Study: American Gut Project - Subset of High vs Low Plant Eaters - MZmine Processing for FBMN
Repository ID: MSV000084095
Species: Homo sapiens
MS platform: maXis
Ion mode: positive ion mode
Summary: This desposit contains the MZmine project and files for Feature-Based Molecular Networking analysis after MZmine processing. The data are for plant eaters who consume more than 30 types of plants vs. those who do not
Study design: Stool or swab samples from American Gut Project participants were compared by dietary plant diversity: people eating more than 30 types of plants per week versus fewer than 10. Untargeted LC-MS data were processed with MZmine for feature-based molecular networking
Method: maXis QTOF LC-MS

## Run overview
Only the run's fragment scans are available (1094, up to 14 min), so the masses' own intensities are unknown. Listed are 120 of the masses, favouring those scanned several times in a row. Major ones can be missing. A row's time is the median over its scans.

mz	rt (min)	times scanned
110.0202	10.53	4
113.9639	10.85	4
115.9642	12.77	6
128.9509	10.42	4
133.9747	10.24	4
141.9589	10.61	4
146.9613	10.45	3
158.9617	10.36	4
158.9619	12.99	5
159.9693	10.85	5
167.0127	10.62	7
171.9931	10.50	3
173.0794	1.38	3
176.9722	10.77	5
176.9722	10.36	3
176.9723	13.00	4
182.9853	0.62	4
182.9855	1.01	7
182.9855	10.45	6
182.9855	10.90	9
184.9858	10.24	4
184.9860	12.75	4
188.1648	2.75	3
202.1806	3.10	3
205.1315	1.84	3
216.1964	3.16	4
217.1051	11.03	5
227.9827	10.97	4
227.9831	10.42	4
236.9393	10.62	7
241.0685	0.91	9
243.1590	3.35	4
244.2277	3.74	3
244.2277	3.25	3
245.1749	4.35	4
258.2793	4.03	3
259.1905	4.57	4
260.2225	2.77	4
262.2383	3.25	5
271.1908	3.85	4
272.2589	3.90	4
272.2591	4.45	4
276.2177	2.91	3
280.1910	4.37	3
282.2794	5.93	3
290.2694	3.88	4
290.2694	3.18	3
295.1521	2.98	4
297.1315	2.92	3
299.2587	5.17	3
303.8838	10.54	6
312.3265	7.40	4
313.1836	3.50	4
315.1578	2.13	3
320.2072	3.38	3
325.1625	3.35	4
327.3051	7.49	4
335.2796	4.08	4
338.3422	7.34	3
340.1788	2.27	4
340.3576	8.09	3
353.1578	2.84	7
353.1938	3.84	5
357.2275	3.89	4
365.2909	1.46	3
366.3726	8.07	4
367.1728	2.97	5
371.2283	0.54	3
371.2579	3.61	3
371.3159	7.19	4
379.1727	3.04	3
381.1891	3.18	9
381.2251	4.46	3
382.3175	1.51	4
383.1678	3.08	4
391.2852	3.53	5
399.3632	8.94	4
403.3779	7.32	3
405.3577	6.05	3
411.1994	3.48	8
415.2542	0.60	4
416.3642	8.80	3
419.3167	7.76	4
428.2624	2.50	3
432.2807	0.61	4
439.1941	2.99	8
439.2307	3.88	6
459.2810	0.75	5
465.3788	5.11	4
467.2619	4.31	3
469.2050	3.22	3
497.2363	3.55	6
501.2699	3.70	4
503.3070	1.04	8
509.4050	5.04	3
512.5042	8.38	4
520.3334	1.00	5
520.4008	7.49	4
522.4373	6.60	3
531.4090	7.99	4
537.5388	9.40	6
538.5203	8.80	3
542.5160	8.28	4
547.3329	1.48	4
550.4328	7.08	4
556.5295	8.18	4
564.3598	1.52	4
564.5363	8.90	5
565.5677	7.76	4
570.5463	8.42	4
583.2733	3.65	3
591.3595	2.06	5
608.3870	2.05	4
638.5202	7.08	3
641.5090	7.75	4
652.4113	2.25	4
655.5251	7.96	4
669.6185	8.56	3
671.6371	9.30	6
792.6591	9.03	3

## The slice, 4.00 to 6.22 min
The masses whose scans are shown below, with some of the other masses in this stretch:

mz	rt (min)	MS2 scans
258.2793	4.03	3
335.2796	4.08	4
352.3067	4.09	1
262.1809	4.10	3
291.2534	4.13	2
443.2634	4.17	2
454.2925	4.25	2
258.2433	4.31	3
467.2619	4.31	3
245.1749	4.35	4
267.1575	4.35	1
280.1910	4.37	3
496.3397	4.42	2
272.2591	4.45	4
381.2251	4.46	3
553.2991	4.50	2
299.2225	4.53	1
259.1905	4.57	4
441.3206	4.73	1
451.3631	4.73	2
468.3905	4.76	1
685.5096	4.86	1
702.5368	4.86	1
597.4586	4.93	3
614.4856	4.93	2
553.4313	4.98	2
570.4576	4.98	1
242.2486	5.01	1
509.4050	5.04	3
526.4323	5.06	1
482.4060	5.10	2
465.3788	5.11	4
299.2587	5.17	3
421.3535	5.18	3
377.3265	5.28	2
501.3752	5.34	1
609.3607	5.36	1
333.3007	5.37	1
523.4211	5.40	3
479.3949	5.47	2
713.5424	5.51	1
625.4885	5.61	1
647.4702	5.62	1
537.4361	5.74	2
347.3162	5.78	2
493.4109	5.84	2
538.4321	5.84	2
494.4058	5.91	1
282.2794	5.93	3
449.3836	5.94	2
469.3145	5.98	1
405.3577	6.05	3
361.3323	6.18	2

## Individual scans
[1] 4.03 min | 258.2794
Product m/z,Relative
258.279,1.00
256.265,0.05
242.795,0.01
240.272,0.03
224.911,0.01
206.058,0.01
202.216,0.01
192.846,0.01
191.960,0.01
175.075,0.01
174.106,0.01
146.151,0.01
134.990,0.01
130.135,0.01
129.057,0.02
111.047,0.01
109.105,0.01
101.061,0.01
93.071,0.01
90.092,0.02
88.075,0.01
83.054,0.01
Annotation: Tentative composition C16H36NO+.

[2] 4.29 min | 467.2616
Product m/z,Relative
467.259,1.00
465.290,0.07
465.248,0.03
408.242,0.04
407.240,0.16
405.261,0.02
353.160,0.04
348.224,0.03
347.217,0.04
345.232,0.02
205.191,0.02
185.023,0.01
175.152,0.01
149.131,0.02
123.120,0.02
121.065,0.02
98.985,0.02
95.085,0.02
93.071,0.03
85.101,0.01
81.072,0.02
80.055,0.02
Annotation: Tentative composition C23H40NaO8+.

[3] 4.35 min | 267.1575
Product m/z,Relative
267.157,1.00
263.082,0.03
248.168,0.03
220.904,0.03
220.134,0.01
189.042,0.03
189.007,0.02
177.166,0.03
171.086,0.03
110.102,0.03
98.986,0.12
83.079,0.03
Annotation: Ion formula C13H24NaO4+; adduct and structure open. Another ion of the same compound would help confirm this.

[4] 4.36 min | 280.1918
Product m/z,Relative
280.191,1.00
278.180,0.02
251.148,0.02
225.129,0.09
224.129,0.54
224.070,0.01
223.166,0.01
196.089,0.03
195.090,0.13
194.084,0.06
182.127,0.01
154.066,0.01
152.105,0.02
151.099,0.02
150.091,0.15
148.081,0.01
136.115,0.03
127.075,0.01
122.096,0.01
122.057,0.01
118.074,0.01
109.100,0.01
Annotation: Ion formula C16H26NO3+; adduct and structure open. A better scan would help confirm this. (p = 0.96).
Peaks: 150.091 C9H12NO+ (loss of C7H14O2); 195.090 C10H13NO3+•; 224.129 C12H18NO3+ (loss of C4H8); 280.191 precursor

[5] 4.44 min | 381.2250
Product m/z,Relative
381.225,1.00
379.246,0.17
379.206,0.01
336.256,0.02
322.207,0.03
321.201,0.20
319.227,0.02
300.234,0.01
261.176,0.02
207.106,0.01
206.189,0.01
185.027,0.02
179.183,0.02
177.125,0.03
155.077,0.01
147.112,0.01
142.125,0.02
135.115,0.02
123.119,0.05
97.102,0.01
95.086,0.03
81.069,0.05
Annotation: Tentative composition C19H34NaO6+. A better scan would help confirm this.

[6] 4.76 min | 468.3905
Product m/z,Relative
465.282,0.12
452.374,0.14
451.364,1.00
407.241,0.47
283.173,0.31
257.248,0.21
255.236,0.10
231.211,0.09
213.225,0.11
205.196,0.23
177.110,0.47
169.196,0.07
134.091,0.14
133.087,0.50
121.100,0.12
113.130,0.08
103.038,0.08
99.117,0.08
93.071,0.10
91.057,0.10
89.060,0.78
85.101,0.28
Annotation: Losses from the precursor: NH3 to 451.364. Fragments with one fitting formula: 169.196 C12H25+, 103.038 C4H7O3+, 99.117 C7H15+, 89.060 C4H9O2+, 85.101 C6H13+. Often a marker: 89.060 (polyethylene glycol unit); isomers are possible.

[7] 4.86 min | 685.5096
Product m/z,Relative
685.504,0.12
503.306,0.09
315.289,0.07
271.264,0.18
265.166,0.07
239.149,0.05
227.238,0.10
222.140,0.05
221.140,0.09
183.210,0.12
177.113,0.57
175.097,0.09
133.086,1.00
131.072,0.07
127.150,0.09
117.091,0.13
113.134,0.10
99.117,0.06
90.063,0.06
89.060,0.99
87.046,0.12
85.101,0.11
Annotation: [M+H]+ of C35H72O12; a weak lead is CCCCCCCCCCCCCOCCOCCOCCOCCOCCOCCOCCOCCOCCOCCOCCO or something close to it. (p = 0.51). Class: Organooxygen compounds.
Candidates for C35H72O12 [M+H]+, with the chance of each: CCCCCCCCCCCCCOCCOCCOCCOCCOCCOCCOCCOCCOCCOCCOCCO: 0.37; CC(C)CCCCCCCCCCOCCOCCOCCOCCOCCOCCOCCOCCOCCOCCOCCO: 0.04; none of these: 0.59
Peaks: 85.101 C6H13+; 89.060 C4H9O2+; 99.117 C7H15+; 117.091 C6H13O2+; 133.086 C6H13O3+; 175.097 C8H15O4+; 177.113 C8H17O4+; 183.210 C13H27+; 227.238 C15H31O+; 239.149 C10H23O6+; 265.166 C12H25O6+; 271.264 C17H35O2+; 315.289 C19H39O3+; 503.306 C22H47O12+ (loss of C13H26); 685.504 precursor

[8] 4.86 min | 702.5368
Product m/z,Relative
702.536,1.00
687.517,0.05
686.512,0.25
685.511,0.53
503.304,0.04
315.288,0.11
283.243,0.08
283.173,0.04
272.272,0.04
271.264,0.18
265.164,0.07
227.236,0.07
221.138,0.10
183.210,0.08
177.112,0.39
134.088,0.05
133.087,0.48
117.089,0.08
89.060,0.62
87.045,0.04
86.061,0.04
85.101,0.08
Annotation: Appears at about the same time as scan 7, and the two masses fit one molecule, C35H72O12, as [M+H]+ there and [M+NH4]+ here. [M+NH4]+ of C35H72O12; a weak lead is CCCCCCCCCCCCCOCCOCCOCCOCCOCCOCCOCCOCCOCCOCCOCCO or something close to it. (p = 0.51). Class: Organooxygen compounds.
Candidates for C35H72O12 [M+NH4]+, with the chance of each: CCCCCCCCCCCCCOCCOCCOCCOCCOCCOCCOCCOCCOCCOCCOCCO: 0.41; CC(C)CCCCCCCCCCOCCOCCOCCOCCOCCOCCOCCOCCOCCOCCOCCO: 0.07; none of these: 0.52
Peaks: 85.101 C6H13+; 89.060 C4H9O2+; 133.087 C6H13O3+; 177.112 C8H17O4+; 183.210 C13H27+; 221.138 C10H21O5+; 227.236 C15H31O+; 265.164 C12H25O6+; 271.264 C17H35O2+; 283.243 C21H31+; 315.288 C19H39O3+; 503.304 C22H47O12+ (loss of C13H29N); 685.511 C35H73O12+ (loss of NH3); 702.536 precursor

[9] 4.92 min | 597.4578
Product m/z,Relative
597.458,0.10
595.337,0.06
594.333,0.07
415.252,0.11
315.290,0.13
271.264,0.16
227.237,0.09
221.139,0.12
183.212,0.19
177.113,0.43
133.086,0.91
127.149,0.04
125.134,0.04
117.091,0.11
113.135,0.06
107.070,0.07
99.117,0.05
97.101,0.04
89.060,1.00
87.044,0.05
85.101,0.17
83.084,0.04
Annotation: C31H65O10+; most likely C31H64O10 as [M+H]+. No structure assigned. (p = 0.82). Class: Organooxygen compounds.
Candidates for C31H64O10 [M+H]+, with the chance of each: CCCCCCCCCCCCCOCCOCCOCCOCCOCCOCCOCCOCCOCCO: 0.35; CCCCCCCCCCC(C)COCCOCCOCCOCCOCCOCCOCCOCCOCCO: 0.04; CC(C)CCCCCCCCCCOCCOCCOCCOCCOCCOCCOCCOCCOCCO: 0.04; CCCCCCCC(CCCCC)OCCOCCOCCOCCOCCOCCOCCOCCOCCO: 0.03; none of these: 0.54
Peaks: 85.101 C6H13+; 87.044 C4H7O2+; 89.060 C4H9O2+; 97.101 C7H13+; 99.117 C7H15+; 107.070 C4H11O3+; 117.091 C6H13O2+; 127.149 C9H19+; 133.086 C6H13O3+; 177.113 C8H17O4+; 183.212 C13H27+; 221.139 C10H21O5+; 227.237 C15H31O+; 271.264 C17H35O2+; 315.290 C19H39O3+; 415.252 C18H39O10+ (loss of C13H26); 597.458 precursor

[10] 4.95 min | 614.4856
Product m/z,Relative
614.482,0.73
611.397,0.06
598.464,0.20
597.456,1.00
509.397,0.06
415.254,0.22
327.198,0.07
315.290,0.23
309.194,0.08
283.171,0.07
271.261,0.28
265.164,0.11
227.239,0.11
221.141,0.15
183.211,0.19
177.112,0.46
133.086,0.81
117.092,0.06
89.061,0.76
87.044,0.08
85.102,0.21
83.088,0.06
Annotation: Elutes with scan 9, and together they fit one molecule, C31H64O10, as [M+H]+ there and [M+NH4]+ here. [M+NH4]+ of C31H64O10; a weak lead is CCCCCCCCCCCCCOCCOCCOCCOCCOCCOCCOCCOCCOCCO or something close to it. (p = 0.51). Class: Organooxygen compounds.
Candidates for C31H64O10 [M+NH4]+, with the chance of each: CCCCCCCCCCCCCOCCOCCOCCOCCOCCOCCOCCOCCOCCO: 0.37; CC(C)CCCCCCCCCCOCCOCCOCCOCCOCCOCCOCCOCCOCCO: 0.06; CCCCCCCCCCC(C)COCCOCCOCCOCCOCCOCCOCCOCCOCCO: 0.04; none of these: 0.53
Peaks: 85.102 C6H13+; 87.044 C4H7O2+; 89.061 C4H9O2+; 117.092 C6H13O2+; 133.086 C6H13O3+; 177.112 C8H17O4+; 183.211 C13H27+; 221.141 C13H19NO2+•; 265.164 C12H25O6+; 283.171 C19H23O2+; 315.290 C19H39O3+; 415.254 C18H39O10+ (loss of C13H29N); 597.456 C31H65O10+ (loss of NH3); 614.482 precursor

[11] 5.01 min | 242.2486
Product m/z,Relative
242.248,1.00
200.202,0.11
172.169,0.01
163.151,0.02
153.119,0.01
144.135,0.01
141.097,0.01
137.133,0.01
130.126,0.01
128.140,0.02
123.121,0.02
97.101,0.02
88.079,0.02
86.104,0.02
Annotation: Tentative composition C15H32NO+.

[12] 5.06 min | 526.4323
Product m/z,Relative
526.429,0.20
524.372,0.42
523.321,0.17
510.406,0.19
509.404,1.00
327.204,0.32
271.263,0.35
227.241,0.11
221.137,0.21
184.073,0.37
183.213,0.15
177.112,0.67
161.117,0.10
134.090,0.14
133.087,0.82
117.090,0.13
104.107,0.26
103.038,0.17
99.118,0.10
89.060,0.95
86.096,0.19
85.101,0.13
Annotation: Losses from the precursor: NH3 to 509.404. Fragments with one fitting formula: 133.087 C6H13O3+, 104.107 C5H14NO+, 99.118 C7H15+, 89.060 C4H9O2+, 86.096 C5H12N+, 85.101 C6H13+. Often a marker: 133.087 (polyethylene glycol unit), 104.107 (choline), 89.060 (polyethylene glycol unit); isomers are possible.

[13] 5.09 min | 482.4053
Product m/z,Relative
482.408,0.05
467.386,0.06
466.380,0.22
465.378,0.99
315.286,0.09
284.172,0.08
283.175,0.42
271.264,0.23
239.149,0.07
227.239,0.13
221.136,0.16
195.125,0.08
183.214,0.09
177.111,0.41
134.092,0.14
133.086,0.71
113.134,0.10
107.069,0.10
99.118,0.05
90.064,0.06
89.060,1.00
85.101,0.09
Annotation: C25H56NO7+; most likely C25H52O7 as [M+NH4]+. No structure assigned. (p = 0.93). Class: Organooxygen compounds. A better scan would help confirm this.
Peaks: 85.101 C6H13+; 239.149 C10H23O6+; 283.175 C12H27O7+ (loss of C13H29N); 465.378 C25H53O7+ (loss of NH3); 482.408 precursor

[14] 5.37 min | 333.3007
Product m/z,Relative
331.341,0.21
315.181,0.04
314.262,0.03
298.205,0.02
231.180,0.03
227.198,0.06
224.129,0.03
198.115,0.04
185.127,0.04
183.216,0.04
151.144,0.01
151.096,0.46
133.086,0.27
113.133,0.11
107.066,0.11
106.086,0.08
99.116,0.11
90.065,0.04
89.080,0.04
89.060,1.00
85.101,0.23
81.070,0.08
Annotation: Tentative composition C19H41O4+. The call may need more than this one scan. (p = 0.66).
Candidates for C19H40O4 [M+H]+, with the chance of each: 2-[2-(2-tridecoxyethoxy)ethoxy]ethanol, CCCCCCCCCCCCCOCCOCCOCCO: 0.30; none of these: 0.70
Peaks: 81.070 C6H9+; 85.101 C6H13+; 113.133 C8H17+; 151.096 C6H15O4+ (loss of C13H26)

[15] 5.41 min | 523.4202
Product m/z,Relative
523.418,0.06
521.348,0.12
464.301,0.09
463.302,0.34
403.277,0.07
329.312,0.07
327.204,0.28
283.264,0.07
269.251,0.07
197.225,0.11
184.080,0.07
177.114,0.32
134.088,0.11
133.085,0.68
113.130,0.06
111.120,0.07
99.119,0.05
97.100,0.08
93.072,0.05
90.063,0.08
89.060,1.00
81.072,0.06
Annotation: C28H59O8+; most likely C28H58O8 as [M+H]+. No structure assigned. (p = 0.89). Class: Organooxygen compounds. A better scan would help confirm this.
Candidates for C28H58O8 [M+H]+, with the chance of each: CCCCCCCCCCCCCCOCCOCCOCCOCCOCCOCCOCCO: 0.36; none of these: 0.64
Peaks: 197.225 C14H29+; 283.264 C18H35O2+; 523.418 precursor

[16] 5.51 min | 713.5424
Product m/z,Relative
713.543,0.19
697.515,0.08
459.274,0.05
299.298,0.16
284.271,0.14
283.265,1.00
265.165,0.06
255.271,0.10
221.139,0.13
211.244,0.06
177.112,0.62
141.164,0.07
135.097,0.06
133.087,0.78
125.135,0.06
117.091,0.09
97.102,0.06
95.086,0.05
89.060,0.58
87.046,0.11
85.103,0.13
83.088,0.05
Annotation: C37H77O12+; most likely C37H76O12 as [M+H]+. No structure assigned. (p = 0.88). Class: Organooxygen compounds.
Candidates for C37H76O12 [M+H]+, with the chance of each: CCCCCCCCCCCCCCCOCCOCCOCCOCCOCCOCCOCCOCCOCCOCCOCCO: 0.43; none of these: 0.57
Peaks: 89.060 C4H9O2+; 95.086 C7H11+; 97.102 C7H13+; 117.091 C6H13O2+; 141.164 C10H21+; 177.112 C8H17O4+; 221.139 C10H21O5+; 265.165 C12H25O6+; 283.265 C18H35O2+; 713.543 precursor

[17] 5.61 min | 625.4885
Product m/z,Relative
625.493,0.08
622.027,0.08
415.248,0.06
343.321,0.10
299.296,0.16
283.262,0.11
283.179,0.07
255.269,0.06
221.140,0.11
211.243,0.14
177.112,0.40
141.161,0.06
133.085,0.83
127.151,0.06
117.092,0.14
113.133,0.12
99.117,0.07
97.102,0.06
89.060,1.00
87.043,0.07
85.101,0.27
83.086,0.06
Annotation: [M+H]+ of C33H68O10; a weak lead is CCCCCCCCCCCCCCCOCCOCCOCCOCCOCCOCCOCCOCCOCCO or something close to it. (p = 0.51). Class: Organooxygen compounds.
Candidates for C33H68O10 [M+H]+, with the chance of each: CCCCCCCCCCCCCCCOCCOCCOCCOCCOCCOCCOCCOCCOCCO: 0.37; none of these: 0.63
Peaks: 83.086 C6H11+; 85.101 C6H13+; 89.060 C4H9O2+; 97.102 C7H13+; 99.117 C7H15+; 113.133 C8H17+; 117.092 C6H13O2+; 133.085 C6H13O3+; 177.112 C8H17O4+; 211.243 C15H31+; 221.140 C10H21O5+; 255.269 C17H35O+; 283.262 C18H35O2+; 299.296 C19H39O2+; 343.321 C21H43O3+; 625.493 precursor

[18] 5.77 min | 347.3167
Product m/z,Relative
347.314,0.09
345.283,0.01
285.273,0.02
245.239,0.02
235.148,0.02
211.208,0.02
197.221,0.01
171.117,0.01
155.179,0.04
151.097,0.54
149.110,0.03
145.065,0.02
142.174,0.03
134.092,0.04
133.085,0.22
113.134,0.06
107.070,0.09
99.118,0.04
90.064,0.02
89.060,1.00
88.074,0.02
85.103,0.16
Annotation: [M+H]+ of C20H42O4; probably 2-[2-(2-tetradecoxyethoxy)ethoxy]ethanol, CCCCCCCCCCCCCCOCCOCCOCCO or a near isomer. (p = 0.72). Class: Organooxygen compounds.
Peaks: 107.070 C4H11O3+; 151.097 C6H15O4+ (loss of C14H28); 347.314 precursor

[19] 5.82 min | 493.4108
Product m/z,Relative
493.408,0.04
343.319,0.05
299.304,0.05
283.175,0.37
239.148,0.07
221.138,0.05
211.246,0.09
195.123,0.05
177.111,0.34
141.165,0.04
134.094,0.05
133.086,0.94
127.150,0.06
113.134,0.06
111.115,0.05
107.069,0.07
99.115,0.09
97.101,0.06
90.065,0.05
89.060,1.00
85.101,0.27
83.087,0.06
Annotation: [M+H]+ of C27H56O7; a weak lead is CCCCCCCCCCCCCCCOCCOCCOCCOCCOCCOCCO or something close to it. (p = 0.53). Class: Organooxygen compounds.
Peaks: 85.101 C6H13+; 97.101 C7H13+; 195.123 C8H19O5+; 239.148 C10H23O6+; 283.175 C12H27O7+; 343.319 C21H43O3+ (loss of C6H14O4); 493.408 precursor

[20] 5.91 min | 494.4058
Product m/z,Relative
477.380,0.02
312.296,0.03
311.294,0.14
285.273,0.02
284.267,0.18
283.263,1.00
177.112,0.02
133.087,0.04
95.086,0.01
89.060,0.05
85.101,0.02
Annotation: Ion formula C26H56NO7+; adduct and structure open. Much of the strong signal is not assigned to this ion.

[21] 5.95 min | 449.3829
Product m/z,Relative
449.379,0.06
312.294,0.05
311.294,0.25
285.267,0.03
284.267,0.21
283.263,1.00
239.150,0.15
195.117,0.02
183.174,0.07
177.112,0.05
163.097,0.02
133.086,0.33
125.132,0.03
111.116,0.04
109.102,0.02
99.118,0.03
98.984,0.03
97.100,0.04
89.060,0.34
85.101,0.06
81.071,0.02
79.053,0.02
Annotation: Ion formula C25H53O6+; adduct and structure open. Much of the strong signal is not assigned to this ion.

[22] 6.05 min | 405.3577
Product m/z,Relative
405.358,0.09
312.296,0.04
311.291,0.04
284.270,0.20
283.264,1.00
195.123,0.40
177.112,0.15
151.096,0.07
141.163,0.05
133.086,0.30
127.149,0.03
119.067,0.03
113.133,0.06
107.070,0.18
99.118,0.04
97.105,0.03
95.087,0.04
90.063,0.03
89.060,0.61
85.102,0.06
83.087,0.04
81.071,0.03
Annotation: Tentative composition C23H49O5+. (p = 0.82). Class: Organooxygen compounds.
Peaks: 107.070 C4H11O3+; 113.133 C8H17+; 141.163 C10H21+; 151.096 C6H15O4+; 195.123 C8H19O5+; 405.358 precursor

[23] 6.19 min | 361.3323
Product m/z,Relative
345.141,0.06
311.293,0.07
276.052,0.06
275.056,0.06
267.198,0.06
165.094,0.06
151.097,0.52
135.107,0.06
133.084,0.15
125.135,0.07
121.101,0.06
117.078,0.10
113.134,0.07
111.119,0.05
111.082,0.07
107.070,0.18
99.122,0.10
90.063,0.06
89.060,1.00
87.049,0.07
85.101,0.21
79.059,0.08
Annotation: Fragments with one fitting formula: 121.101 C9H13+, 107.070 C4H11O3+, 89.060 C4H9O2+, 85.101 C6H13+. Often a marker: 89.060 (polyethylene glycol unit); isomers are possible.

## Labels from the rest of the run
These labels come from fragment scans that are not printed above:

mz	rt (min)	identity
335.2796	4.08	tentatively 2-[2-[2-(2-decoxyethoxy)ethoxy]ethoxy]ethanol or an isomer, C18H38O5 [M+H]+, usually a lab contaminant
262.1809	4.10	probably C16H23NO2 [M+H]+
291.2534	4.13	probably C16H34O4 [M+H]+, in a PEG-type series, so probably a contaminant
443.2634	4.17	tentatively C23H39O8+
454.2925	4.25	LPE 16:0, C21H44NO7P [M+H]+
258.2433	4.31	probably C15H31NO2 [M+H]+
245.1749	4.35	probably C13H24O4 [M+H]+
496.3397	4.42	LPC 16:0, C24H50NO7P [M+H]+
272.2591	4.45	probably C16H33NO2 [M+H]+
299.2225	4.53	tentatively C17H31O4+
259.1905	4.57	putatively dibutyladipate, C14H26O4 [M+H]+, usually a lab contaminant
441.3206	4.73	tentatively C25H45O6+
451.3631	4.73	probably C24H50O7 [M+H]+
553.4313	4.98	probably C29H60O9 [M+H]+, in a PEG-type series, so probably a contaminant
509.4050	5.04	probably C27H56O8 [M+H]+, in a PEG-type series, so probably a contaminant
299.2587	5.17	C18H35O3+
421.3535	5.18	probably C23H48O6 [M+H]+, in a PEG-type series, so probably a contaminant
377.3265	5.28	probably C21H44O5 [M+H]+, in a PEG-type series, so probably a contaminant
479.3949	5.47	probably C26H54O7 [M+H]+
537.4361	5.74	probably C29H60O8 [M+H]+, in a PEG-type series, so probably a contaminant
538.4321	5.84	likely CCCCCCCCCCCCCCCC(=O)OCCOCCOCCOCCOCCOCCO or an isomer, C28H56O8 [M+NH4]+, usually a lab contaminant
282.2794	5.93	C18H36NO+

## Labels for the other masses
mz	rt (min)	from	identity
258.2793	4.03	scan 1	tentatively C16H36NO+
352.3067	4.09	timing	probably [M+NH4]+ of the molecule that gives 335.2796 (C18H38O5), usually a lab contaminant
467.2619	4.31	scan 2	tentatively C23H40NaO8+
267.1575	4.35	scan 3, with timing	probably [M+Na]+ of the molecule that gives 245.1749 (C13H24O4)
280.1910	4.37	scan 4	probably C16H26NO3+
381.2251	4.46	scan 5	tentatively C19H34NaO6+
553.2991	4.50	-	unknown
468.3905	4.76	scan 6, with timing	probably [M+NH4]+ of the molecule that gives 451.3631 (C24H50O7)
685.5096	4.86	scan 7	tentatively CCCCCCCCCCCCCOCCOCCOCCOCCOCCOCCOCCOCCOCCOCCOCCO or an isomer, C35H72O12 [M+H]+, usually a lab contaminant
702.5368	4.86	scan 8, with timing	probably [M+NH4]+ of the molecule that gives 685.5096 (C35H72O12), usually a lab contaminant
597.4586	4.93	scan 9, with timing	probably [M+H]+ of the molecule that gives 614.4856 (tentatively CCCCCCCCCCCCCOCCOCCOCCOCCOCCOCCOCCOCCOCCO or an isomer), usually a lab contaminant
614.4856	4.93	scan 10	tentatively CCCCCCCCCCCCCOCCOCCOCCOCCOCCOCCOCCOCCOCCO or an isomer, C31H64O10 [M+NH4]+, usually a lab contaminant
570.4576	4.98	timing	probably [M+NH4]+ of the molecule that gives 553.4313 (C29H60O9), in a PEG-type series, so probably a contaminant
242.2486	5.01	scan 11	tentatively C15H32NO+
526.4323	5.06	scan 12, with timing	probably [M+NH4]+ of the molecule that gives 509.4050 (C27H56O8), in a PEG-type series, so probably a contaminant
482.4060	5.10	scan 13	probably C25H52O7 [M+NH4]+
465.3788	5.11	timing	probably [M+H]+ of the molecule that gives 482.4060 (C25H52O7)
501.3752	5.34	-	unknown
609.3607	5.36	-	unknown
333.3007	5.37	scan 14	tentatively C19H41O4+, in a PEG-type series, so probably a contaminant
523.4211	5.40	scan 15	probably C28H58O8 [M+H]+
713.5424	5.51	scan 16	probably C37H76O12 [M+H]+
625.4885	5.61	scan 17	tentatively CCCCCCCCCCCCCCCOCCOCCOCCOCCOCCOCCOCCOCCOCCO or an isomer, C33H68O10 [M+H]+, usually a lab contaminant
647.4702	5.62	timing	probably [M+Na]+ of the molecule that gives 625.4885 (tentatively CCCCCCCCCCCCCCCOCCOCCOCCOCCOCCOCCOCCOCCOCCO or an isomer), usually a lab contaminant
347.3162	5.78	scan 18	likely 2-[2-(2-tetradecoxyethoxy)ethoxy]ethanol or an isomer, C20H42O4 [M+H]+, usually a lab contaminant
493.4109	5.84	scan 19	tentatively CCCCCCCCCCCCCCCOCCOCCOCCOCCOCCOCCO or an isomer, C27H56O7 [M+H]+, usually a lab contaminant
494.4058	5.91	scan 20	probably C26H56NO7+ (the spectrum may be mixed)
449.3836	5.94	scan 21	probably C25H53O6+ (the spectrum may be mixed), in a PEG-type series, so probably a contaminant
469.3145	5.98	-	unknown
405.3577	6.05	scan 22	tentatively C23H49O5+, in a PEG-type series, so probably a contaminant
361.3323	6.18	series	probably an ethoxylated polymer, in a series with steps of C2H4O

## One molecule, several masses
- At 4.08 min, 2 masses probably come from one molecule, tentatively 2-[2-[2-(2-decoxyethoxy)ethoxy]ethoxy]ethanol or an isomer (C18H38O5), usually a lab contaminant: 335.2796 [M+H]+ and 352.3067 [M+NH4]+.
- At 4.35 min, 2 masses probably come from one molecule, C13H24O4: 245.1749 [M+H]+ and 267.1575 [M+Na]+.
- At 4.73 min, 2 masses probably come from one molecule, C24H50O7: 451.3631 [M+H]+ and 468.3905 [M+NH4]+.
- At 4.86 min, 2 masses probably come from one molecule, tentatively CCCCCCCCCCCCCOCCOCCOCCOCCOCCOCCOCCOCCOCCOCCOCCO or an isomer (C35H72O12), usually a lab contaminant: 685.5096 [M+H]+ and 702.5368 [M+NH4]+.
- At 4.93 min, 2 masses probably come from one molecule, tentatively CCCCCCCCCCCCCOCCOCCOCCOCCOCCOCCOCCOCCOCCO or an isomer (C31H64O10), usually a lab contaminant: 614.4856 [M+NH4]+ and 597.4586 [M+H]+.
- At 4.98 min, 2 masses probably come from one molecule, C29H60O9, in a PEG-type series, so probably a contaminant: 553.4313 [M+H]+ and 570.4576 [M+NH4]+.
- At 5.04 min, 2 masses probably come from one molecule, C27H56O8, in a PEG-type series, so probably a contaminant: 509.4050 [M+H]+ and 526.4323 [M+NH4]+.
- At 5.10 min, 2 masses probably come from one molecule, C25H52O7: 482.4060 [M+NH4]+ and 465.3788 [M+H]+.
- At 5.61 min, 2 masses probably come from one molecule, tentatively CCCCCCCCCCCCCCCOCCOCCOCCOCCOCCOCCOCCOCCOCCO or an isomer (C33H68O10), usually a lab contaminant: 625.4885 [M+H]+ and 647.4702 [M+Na]+.